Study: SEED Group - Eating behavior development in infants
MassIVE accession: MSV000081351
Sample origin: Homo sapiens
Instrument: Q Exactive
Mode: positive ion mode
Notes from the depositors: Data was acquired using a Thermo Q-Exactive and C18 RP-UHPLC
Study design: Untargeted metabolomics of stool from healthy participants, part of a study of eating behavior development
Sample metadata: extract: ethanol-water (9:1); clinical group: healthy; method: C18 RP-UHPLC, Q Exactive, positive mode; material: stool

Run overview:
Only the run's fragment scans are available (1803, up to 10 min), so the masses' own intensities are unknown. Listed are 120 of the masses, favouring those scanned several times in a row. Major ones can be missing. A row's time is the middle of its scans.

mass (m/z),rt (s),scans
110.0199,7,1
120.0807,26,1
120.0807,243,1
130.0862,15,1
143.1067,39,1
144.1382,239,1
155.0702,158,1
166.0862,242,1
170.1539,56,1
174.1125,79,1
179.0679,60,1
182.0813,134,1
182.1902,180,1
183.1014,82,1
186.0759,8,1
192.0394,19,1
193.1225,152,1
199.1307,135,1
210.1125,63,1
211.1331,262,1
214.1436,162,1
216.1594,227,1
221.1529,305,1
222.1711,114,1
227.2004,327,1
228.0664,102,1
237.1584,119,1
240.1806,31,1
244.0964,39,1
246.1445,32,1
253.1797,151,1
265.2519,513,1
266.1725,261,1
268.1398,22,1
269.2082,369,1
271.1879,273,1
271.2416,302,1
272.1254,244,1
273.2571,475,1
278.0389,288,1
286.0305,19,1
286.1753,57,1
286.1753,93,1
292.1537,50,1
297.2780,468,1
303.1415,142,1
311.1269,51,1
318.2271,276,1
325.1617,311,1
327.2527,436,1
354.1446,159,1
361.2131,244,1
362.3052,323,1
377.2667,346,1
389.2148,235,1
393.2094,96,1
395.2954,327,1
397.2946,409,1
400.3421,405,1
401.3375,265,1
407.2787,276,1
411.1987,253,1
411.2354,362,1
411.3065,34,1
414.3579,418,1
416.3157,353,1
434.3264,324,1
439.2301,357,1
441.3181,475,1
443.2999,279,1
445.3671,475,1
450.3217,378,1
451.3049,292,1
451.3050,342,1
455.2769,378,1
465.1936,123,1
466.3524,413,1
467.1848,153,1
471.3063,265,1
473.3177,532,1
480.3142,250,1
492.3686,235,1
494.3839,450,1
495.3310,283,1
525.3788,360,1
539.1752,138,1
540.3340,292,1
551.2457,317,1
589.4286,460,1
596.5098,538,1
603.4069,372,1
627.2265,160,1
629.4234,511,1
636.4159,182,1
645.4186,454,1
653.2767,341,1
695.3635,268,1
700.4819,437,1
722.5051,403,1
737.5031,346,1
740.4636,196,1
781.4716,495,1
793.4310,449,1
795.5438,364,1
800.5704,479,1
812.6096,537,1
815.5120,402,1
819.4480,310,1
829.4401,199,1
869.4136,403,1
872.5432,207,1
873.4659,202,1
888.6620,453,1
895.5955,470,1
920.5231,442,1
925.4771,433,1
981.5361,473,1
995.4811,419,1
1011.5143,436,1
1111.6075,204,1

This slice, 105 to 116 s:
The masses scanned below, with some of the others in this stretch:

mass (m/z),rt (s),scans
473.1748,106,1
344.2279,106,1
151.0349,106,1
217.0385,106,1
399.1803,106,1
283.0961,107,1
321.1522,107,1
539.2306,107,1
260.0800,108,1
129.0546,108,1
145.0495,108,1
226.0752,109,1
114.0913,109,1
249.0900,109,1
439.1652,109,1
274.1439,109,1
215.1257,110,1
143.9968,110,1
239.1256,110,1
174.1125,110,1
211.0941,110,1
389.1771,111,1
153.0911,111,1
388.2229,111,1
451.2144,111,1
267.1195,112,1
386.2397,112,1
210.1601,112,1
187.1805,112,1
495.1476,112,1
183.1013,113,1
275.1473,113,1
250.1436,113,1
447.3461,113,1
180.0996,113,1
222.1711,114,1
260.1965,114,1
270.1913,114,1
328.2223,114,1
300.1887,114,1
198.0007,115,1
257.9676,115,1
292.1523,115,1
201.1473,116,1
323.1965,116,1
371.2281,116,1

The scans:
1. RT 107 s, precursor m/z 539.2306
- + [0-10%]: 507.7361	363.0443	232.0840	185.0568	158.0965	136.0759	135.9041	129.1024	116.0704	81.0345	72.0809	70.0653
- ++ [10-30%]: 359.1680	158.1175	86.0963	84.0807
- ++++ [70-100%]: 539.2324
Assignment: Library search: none. Formula candidates: C29H36N2O6P+, score 0.28. Losses from the precursor: C6H12O6 to 359.1680. Low-mass fragments fit 158.0965 C11H12N+, 136.0759 C8H10NO+, 116.0704 C5H10NO2+, 86.0963 C5H12N+, 84.0807 C5H10N+, 72.0809 C4H10N+, 70.0653 C4H8N+. Possible markers: 136.0759 (tyrosine immonium), 86.0963 (leucine or isoleucine immonium), 84.0807 (lysine or pipecolate immonium).

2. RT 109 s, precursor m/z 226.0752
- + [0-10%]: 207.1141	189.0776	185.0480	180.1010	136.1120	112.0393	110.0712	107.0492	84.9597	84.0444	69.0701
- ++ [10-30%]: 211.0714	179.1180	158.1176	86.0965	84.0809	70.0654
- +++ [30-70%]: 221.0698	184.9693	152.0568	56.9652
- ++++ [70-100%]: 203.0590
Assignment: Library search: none. No confident formula. Low-mass fragments fit 86.0965 C5H12N+, 84.0809 C5H10N+, 84.0444 C4H6NO+, 70.0654 C4H8N+, 69.0701 C5H9+. Possible markers: 86.0965 (leucine or isoleucine immonium), 84.0809 (lysine or pipecolate immonium).

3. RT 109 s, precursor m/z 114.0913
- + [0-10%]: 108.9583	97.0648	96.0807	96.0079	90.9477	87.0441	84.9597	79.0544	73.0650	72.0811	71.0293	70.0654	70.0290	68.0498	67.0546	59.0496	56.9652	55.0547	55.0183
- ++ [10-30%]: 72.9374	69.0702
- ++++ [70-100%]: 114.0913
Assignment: Composition C6H12NO+; not identified further.

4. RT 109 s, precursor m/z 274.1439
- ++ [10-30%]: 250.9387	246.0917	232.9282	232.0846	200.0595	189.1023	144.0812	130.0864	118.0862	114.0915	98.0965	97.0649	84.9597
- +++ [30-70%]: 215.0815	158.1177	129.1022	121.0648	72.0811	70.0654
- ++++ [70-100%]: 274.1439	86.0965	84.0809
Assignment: Ion formula probably C16H20NO3+. (p = 0.78).
Peaks:
  70.0654 C4H8N+
  72.0811 C4H10N+
  84.0809 C5H10N+
  86.0965 C5H12N+
  97.0649 C6H9O+
  98.0965 C6H12N+
  114.0915 C6H12NO+
  118.0862 C5H12NO2+
  121.0648 C8H9O+
  130.0864 C6H12NO2+
  144.0812 C10H10N+
  158.1177 C8H16NO2+
  274.1439 C16H20NO3+ (precursor)

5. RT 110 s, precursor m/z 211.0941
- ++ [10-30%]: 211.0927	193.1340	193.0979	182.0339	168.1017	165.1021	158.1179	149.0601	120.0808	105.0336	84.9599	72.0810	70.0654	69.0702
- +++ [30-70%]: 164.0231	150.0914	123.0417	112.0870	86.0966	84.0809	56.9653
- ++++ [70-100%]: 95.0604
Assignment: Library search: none. No confident formula. Low-mass fragments fit 120.0808 C8H10N+, 95.0604 C5H7N2+, 72.0810 C4H10N+, 70.0654 C4H8N+, 69.0702 C5H9+. Possible markers: 120.0808 (phenylalanine immonium), 70.0654 (proline immonium).

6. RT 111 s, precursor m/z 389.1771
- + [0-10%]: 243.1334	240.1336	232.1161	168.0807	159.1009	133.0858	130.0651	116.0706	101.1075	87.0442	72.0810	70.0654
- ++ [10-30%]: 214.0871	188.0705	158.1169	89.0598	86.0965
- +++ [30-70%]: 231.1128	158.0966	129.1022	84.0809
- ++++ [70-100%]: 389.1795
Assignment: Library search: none. No confident formula. Low-mass fragments fit 158.0966 C11H12N+, 130.0651 C9H8N+, 116.0706 C5H10NO2+, 101.1075 C5H13N2+, 89.0598 C4H9O2+, 87.0442 C4H7O2+, 86.0965 C5H12N+, 84.0809 C5H10N+, 72.0810 C4H10N+, 70.0654 C4H8N+. Possible markers: 89.0598 (polyethylene glycol unit), 86.0965 (leucine or isoleucine immonium), 84.0809 (lysine or pipecolate immonium).

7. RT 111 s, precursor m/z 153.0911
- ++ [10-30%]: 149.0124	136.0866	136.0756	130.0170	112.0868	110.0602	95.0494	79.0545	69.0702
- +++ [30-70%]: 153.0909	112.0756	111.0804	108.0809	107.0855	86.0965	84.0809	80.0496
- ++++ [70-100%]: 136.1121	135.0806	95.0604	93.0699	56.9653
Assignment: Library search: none. No confident formula. Losses from the precursor: H2O to 135.0806, C2H2O to 111.0804, CH2O2 to 107.0855, C2H4O2 to 93.0699. Low-mass fragments fit 135.0806 C9H11O+, 112.0868 C5H10N3+, 110.0602 C6H8NO+, 108.0809 C7H10N+, 107.0855 C8H11+, 95.0604 C5H7N2+, 95.0494 C6H7O+, 93.0699 C7H9+, 84.0809 C5H10N+, 80.0496 C5H6N+, 79.0545 C6H7+, 69.0702 C5H9+. Possible markers: 84.0809 (lysine or pipecolate immonium).

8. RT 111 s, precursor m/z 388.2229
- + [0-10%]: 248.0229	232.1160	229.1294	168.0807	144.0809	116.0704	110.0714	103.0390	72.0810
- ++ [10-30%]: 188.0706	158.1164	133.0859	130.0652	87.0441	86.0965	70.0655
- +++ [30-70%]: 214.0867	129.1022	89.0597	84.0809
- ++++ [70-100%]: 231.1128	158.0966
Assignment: C21H30N3O4+; most likely C21H29N3O4 as [M+H]+. No structure assigned. (p = 0.81).
Peaks:
  70.0655 C4H8N+
  72.0810 C4H10N+
  84.0809 C5H10N+
  86.0965 C5H12N+
  87.0441 C4H7O2+
  103.0390 C4H7O3+
  110.0714 C5H8N3+
  116.0704 C5H10NO2+
  129.1022 C6H13N2O+
  130.0652 C9H8N+
  144.0809 C10H10N+
  158.0966 C11H12N+
  168.0807 C12H10N+
  188.0706 C11H10NO2+
  214.0867 C13H12NO2+
  231.1128 C13H15N2O2+

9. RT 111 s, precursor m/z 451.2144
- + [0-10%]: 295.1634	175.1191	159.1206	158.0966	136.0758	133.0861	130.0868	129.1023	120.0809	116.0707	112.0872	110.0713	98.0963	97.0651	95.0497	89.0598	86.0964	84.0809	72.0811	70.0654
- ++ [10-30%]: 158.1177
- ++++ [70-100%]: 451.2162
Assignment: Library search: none. No confident formula. Low-mass fragments fit 158.1177 C8H16NO2+, 158.0966 C11H12N+, 136.0758 C8H10NO+, 133.0861 C6H13O3+, 130.0868 C6H12NO2+, 120.0809 C8H10N+, 116.0707 C5H10NO2+, 98.0963 C6H12N+, 97.0651 C6H9O+, 95.0497 C6H7O+, 89.0598 C4H9O2+, 86.0964 C5H12N+, 84.0809 C5H10N+, 72.0811 C4H10N+, 70.0654 C4H8N+. Possible markers: 136.0758 (tyrosine immonium), 120.0809 (phenylalanine immonium), 86.0964 (leucine or isoleucine immonium).

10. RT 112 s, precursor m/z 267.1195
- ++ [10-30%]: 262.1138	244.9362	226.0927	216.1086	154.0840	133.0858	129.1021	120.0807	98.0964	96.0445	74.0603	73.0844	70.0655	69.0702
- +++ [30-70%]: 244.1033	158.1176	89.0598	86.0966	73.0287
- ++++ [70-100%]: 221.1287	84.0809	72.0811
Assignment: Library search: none. No confident formula. Low-mass fragments fit 89.0598 C4H9O2+, 74.0603 C3H8NO+, 73.0287 C3H5O2+, 72.0811 C4H10N+, 70.0655 C4H8N+, 69.0702 C5H9+. Possible markers: 89.0598 (polyethylene glycol unit), 70.0655 (proline immonium).

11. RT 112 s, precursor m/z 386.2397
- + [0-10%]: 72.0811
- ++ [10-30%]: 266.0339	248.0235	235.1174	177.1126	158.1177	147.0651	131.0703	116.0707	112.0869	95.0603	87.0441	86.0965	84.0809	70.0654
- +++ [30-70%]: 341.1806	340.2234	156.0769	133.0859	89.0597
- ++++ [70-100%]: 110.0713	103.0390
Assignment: Ion formula probably C16H36NO9+. A better scan would help confirm this. (p = 0.82).
Peaks:
  87.0441 C4H7O2+
  89.0597 C4H9O2+
  103.0390 C4H7O3+
  131.0703 C6H11O3+
  133.0859 C6H13O3+
  147.0651 C6H11O4+
  158.1177 C8H16NO2+
  177.1126 C8H17O4+
  341.1806 C14H29O9+

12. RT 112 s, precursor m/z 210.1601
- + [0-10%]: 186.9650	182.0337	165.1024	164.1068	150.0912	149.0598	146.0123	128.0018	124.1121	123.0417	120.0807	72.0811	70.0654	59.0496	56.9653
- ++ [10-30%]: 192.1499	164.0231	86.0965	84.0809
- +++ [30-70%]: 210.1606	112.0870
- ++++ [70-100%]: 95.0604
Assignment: C11H20N3O+; most likely C11H19N3O as [M+H]+. No structure assigned. (p = 0.90).
Peaks:
  59.0496 C3H7O+
  70.0654 C4H8N+
  72.0811 C4H10N+
  84.0809 C5H10N+
  86.0965 C5H12N+
  95.0604 C5H7N2+
  112.0870 C5H10N3+
  124.1121 C8H14N+
  150.0912 C9H12NO+
  164.1068 C10H14NO+
  165.1024 C9H13N2O+
  192.1499 C11H18N3+
  210.1606 C11H20N3O+ (precursor)

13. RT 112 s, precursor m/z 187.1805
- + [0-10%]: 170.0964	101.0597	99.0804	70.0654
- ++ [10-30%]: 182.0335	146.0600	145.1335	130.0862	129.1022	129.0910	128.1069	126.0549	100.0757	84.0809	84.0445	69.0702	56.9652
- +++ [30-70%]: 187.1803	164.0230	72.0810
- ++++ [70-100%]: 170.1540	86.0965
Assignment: C10H23N2O+; most likely C10H22N2O as [M+H]+. No structure assigned. (p = 0.98).
Peaks:
  69.0702 C5H9+
  70.0654 C4H8N+
  72.0810 C4H10N+
  84.0445 C4H6NO+
  84.0809 C5H10N+
  86.0965 C5H12N+
  99.0804 C6H11O+
  100.0757 C5H10NO+
  128.1069 C7H14NO+
  129.1022 C6H13N2O+
  145.1335 C7H17N2O+
  170.1540 C10H20NO+
  187.1803 C10H23N2O+ (precursor)

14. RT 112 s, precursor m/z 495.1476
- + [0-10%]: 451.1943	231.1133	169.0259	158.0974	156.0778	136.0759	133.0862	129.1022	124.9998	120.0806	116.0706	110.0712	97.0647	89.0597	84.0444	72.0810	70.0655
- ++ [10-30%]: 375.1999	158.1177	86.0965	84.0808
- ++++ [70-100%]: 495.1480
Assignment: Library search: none. No confident formula. Low-mass fragments fit 158.0974 C11H12N+, 136.0759 C8H10NO+, 133.0862 C6H13O3+, 120.0806 C8H10N+, 116.0706 C5H10NO2+, 89.0597 C4H9O2+, 86.0965 C5H12N+, 84.0808 C5H10N+, 84.0444 C4H6NO+, 72.0810 C4H10N+, 70.0655 C4H8N+. Possible markers: 136.0759 (tyrosine immonium), 133.0862 (polyethylene glycol unit), 120.0806 (phenylalanine immonium).

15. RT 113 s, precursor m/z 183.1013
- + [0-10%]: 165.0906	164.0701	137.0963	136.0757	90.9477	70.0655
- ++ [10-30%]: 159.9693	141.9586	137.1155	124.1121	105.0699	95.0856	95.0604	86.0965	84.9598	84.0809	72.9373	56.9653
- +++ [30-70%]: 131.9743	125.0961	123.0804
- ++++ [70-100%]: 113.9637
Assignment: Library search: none. No confident formula. Losses from the precursor: C2H4O2 to 123.0804. Low-mass fragments fit 137.0963 C9H13O+, 105.0699 C8H9+, 95.0856 C7H11+.

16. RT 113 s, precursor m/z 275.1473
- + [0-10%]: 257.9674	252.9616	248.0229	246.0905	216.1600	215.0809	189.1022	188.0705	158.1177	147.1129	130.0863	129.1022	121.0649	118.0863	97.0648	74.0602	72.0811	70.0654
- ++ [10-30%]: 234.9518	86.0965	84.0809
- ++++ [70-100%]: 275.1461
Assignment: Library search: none. No confident formula. Low-mass fragments fit 158.1177 C8H16NO2+, 147.1129 C6H15N2O2+, 118.0863 C5H12NO2+, 86.0965 C5H12N+, 84.0809 C5H10N+, 74.0602 C3H8NO+, 72.0811 C4H10N+, 70.0654 C4H8N+. Possible markers: 86.0965 (leucine or isoleucine immonium), 84.0809 (lysine or pipecolate immonium), 70.0654 (proline immonium).

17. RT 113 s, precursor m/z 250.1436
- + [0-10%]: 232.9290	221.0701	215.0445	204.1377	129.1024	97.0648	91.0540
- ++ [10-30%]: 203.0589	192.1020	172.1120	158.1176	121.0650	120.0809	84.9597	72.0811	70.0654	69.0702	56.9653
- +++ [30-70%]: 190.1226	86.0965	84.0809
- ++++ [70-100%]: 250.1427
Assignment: Composition C14H20NO3+; not identified further. (p = 0.99).
Peaks:
  69.0702 C5H9+
  70.0654 C4H8N+
  72.0811 C4H10N+
  84.0809 C5H10N+
  86.0965 C5H12N+
  91.0540 C7H7+
  97.0648 C6H9O+
  120.0809 C8H10N+
  121.0650 C8H9O+
  158.1176 C8H16NO2+
  172.1120 C12H14N+
  190.1226 C12H16NO+
  192.1020 C11H14NO2+
  204.1377 C13H18NO+
  250.1427 C14H20NO3+ (precursor)

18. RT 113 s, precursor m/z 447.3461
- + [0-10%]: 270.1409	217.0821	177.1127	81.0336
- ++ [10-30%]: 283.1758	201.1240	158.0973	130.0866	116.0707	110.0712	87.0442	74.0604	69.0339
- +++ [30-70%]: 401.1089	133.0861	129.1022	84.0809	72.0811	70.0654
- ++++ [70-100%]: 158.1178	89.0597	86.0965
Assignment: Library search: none. No confident formula. Low-mass fragments fit 158.1178 C8H16NO2+, 158.0973 C11H12N+, 133.0861 C6H13O3+, 130.0866 C6H12NO2+, 116.0707 C5H10NO2+, 89.0597 C4H9O2+, 87.0442 C4H7O2+, 86.0965 C5H12N+, 84.0809 C5H10N+, 81.0336 C5H5O+, 74.0604 C3H8NO+, 72.0811 C4H10N+, 70.0654 C4H8N+, 69.0339 C4H5O+. Possible markers: 133.0861 (polyethylene glycol unit), 89.0597 (polyethylene glycol unit), 86.0965 (leucine or isoleucine immonium).

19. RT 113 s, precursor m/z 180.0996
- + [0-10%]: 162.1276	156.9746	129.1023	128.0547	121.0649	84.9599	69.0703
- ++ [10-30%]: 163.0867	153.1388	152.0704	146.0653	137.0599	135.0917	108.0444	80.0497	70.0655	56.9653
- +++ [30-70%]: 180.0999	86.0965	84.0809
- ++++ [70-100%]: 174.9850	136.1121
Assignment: Ion formula probably C8H15NNaO2+. This ion alone may not settle the call.

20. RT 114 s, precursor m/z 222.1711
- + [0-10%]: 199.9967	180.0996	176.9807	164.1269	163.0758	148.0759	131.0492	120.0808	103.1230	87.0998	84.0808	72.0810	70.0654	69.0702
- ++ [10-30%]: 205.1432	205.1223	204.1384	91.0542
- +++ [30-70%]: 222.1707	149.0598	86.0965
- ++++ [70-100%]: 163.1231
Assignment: C11H20N5+; most likely C11H19N5 as [M+H]+. No structure assigned. (p = 0.83).
Peaks:
  70.0654 C4H8N+
  84.0808 C5H10N+
  86.0965 C5H12N+
  91.0542 C7H7+
  103.1230 C5H15N2+
  120.0808 C8H10N+
  163.1231 C10H15N2+
  222.1707 C11H20N5+ (precursor)

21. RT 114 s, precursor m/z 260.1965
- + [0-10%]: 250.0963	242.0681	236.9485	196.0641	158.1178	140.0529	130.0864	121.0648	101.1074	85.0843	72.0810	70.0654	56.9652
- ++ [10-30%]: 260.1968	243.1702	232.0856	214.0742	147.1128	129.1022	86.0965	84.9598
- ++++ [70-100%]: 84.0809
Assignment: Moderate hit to H-Lys-Leu-OH, O=C(NC(CC(C)C)C(=O)O)C(N)CCCCN; C12H25N3O3 as [M+H]+. The formula is firmer than the structure. Alternative with the same formula: Lysyl-Isoleucine (CCC(C)C(NC(=O)C(N)CCCCN)C(=O)O).
Peaks:
  84.0809 C5H10N+
  86.0965 C5H12N+
  101.1074 C5H13N2+
  129.1022 C6H13N2O+
  130.0864 C6H12NO2+
  147.1128 C6H15N2O2+
  243.1702 C12H23N2O3+
  260.1968 C12H26N3O3+ (precursor)

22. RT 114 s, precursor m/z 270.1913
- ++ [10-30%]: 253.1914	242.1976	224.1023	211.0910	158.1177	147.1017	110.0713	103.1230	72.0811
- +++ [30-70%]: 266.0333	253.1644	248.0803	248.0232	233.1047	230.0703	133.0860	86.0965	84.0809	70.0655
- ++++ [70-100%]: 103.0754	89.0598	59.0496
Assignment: Ion formula probably C11H28NO6+. This ion alone may not settle the call. (p = 0.82).
Peaks:
  59.0496 C3H7O+
  89.0598 C4H9O2+
  103.0754 C5H11O2+
  133.0860 C6H13O3+
  147.1017 C7H15O3+
  158.1177 C8H16NO2+
  253.1644 C11H25O6+

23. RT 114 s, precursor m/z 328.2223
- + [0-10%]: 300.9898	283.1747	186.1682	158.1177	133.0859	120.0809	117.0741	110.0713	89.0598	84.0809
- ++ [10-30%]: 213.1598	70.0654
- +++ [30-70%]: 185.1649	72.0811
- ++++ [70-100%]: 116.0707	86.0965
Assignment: C16H30N3O4+; most likely C16H29N3O4 as [M+H]+. No structure assigned. (p = 0.99).
Peaks:
  70.0654 C4H8N+
  72.0811 C4H10N+
  84.0809 C5H10N+
  86.0965 C5H12N+
  116.0707 C5H10NO2+
  185.1649 C10H21N2O+
  213.1598 C11H21N2O2+
Possible structures for C16H29N3O4 [M+H]+ (probability):
  Ile-Val-Pro, CCC(C)C(N)C(=O)NC(C(=O)N1CCCC1C(=O)O)C(C)C: 0.10
  Val-Ile-Pro, CCC(C)C(NC(=O)C(N)C(C)C)C(=O)N1CCCC1C(=O)O: 0.08
  Leu-Val-Pro, CC(C)CC(N)C(=O)NC(C(=O)N1CCCC1C(=O)O)C(C)C: 0.06
  Val-Leu-Pro, CC(C)CC(NC(=O)C(N)C(C)C)C(=O)N1CCCC1C(=O)O: 0.04
  other: 0.72

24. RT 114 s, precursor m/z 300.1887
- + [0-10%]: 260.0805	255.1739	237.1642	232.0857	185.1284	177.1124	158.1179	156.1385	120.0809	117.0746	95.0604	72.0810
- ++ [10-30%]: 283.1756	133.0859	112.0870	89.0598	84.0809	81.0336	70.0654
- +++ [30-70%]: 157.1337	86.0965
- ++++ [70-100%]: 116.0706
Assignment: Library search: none. No confident formula. Low-mass fragments fit 116.0706 C5H10NO2+, 89.0598 C4H9O2+, 86.0965 C5H12N+, 84.0809 C5H10N+, 81.0336 C5H5O+, 70.0654 C4H8N+. Possible markers: 89.0598 (polyethylene glycol unit), 86.0965 (leucine or isoleucine immonium), 70.0654 (proline immonium).

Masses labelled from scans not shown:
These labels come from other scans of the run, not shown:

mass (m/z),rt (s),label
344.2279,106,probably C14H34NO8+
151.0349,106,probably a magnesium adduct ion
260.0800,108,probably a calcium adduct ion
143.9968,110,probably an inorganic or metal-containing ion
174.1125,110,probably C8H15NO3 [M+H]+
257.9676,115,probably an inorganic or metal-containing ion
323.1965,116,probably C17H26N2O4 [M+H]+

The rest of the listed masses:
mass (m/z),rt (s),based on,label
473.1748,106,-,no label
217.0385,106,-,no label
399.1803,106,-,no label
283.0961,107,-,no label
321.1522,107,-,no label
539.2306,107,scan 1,no label
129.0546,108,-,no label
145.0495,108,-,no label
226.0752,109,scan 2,no label
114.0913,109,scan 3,probably C6H12NO+
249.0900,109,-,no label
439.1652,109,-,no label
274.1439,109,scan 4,tentatively C16H20NO3+
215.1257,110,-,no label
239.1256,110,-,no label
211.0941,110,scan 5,no label
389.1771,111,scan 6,no label
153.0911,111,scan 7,no label
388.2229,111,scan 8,probably C21H29N3O4 [M+H]+
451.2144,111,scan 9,no label
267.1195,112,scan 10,no label
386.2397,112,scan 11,tentatively C16H36NO9+
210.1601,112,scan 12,probably C11H19N3O [M+H]+
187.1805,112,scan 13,probably C10H22N2O [M+H]+
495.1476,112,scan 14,no label
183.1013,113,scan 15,no label
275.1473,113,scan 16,no label
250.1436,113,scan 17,C14H20NO3+
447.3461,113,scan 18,no label
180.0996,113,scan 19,tentatively C8H15NNaO2+
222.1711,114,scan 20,probably C11H19N5 [M+H]+
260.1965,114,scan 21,"tentatively H-Lys-Leu-OH or an isomer, C12H25N3O3 [M+H]+"
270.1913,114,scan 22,tentatively C11H28NO6+
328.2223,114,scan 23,probably C16H29N3O4 [M+H]+
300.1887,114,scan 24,no label
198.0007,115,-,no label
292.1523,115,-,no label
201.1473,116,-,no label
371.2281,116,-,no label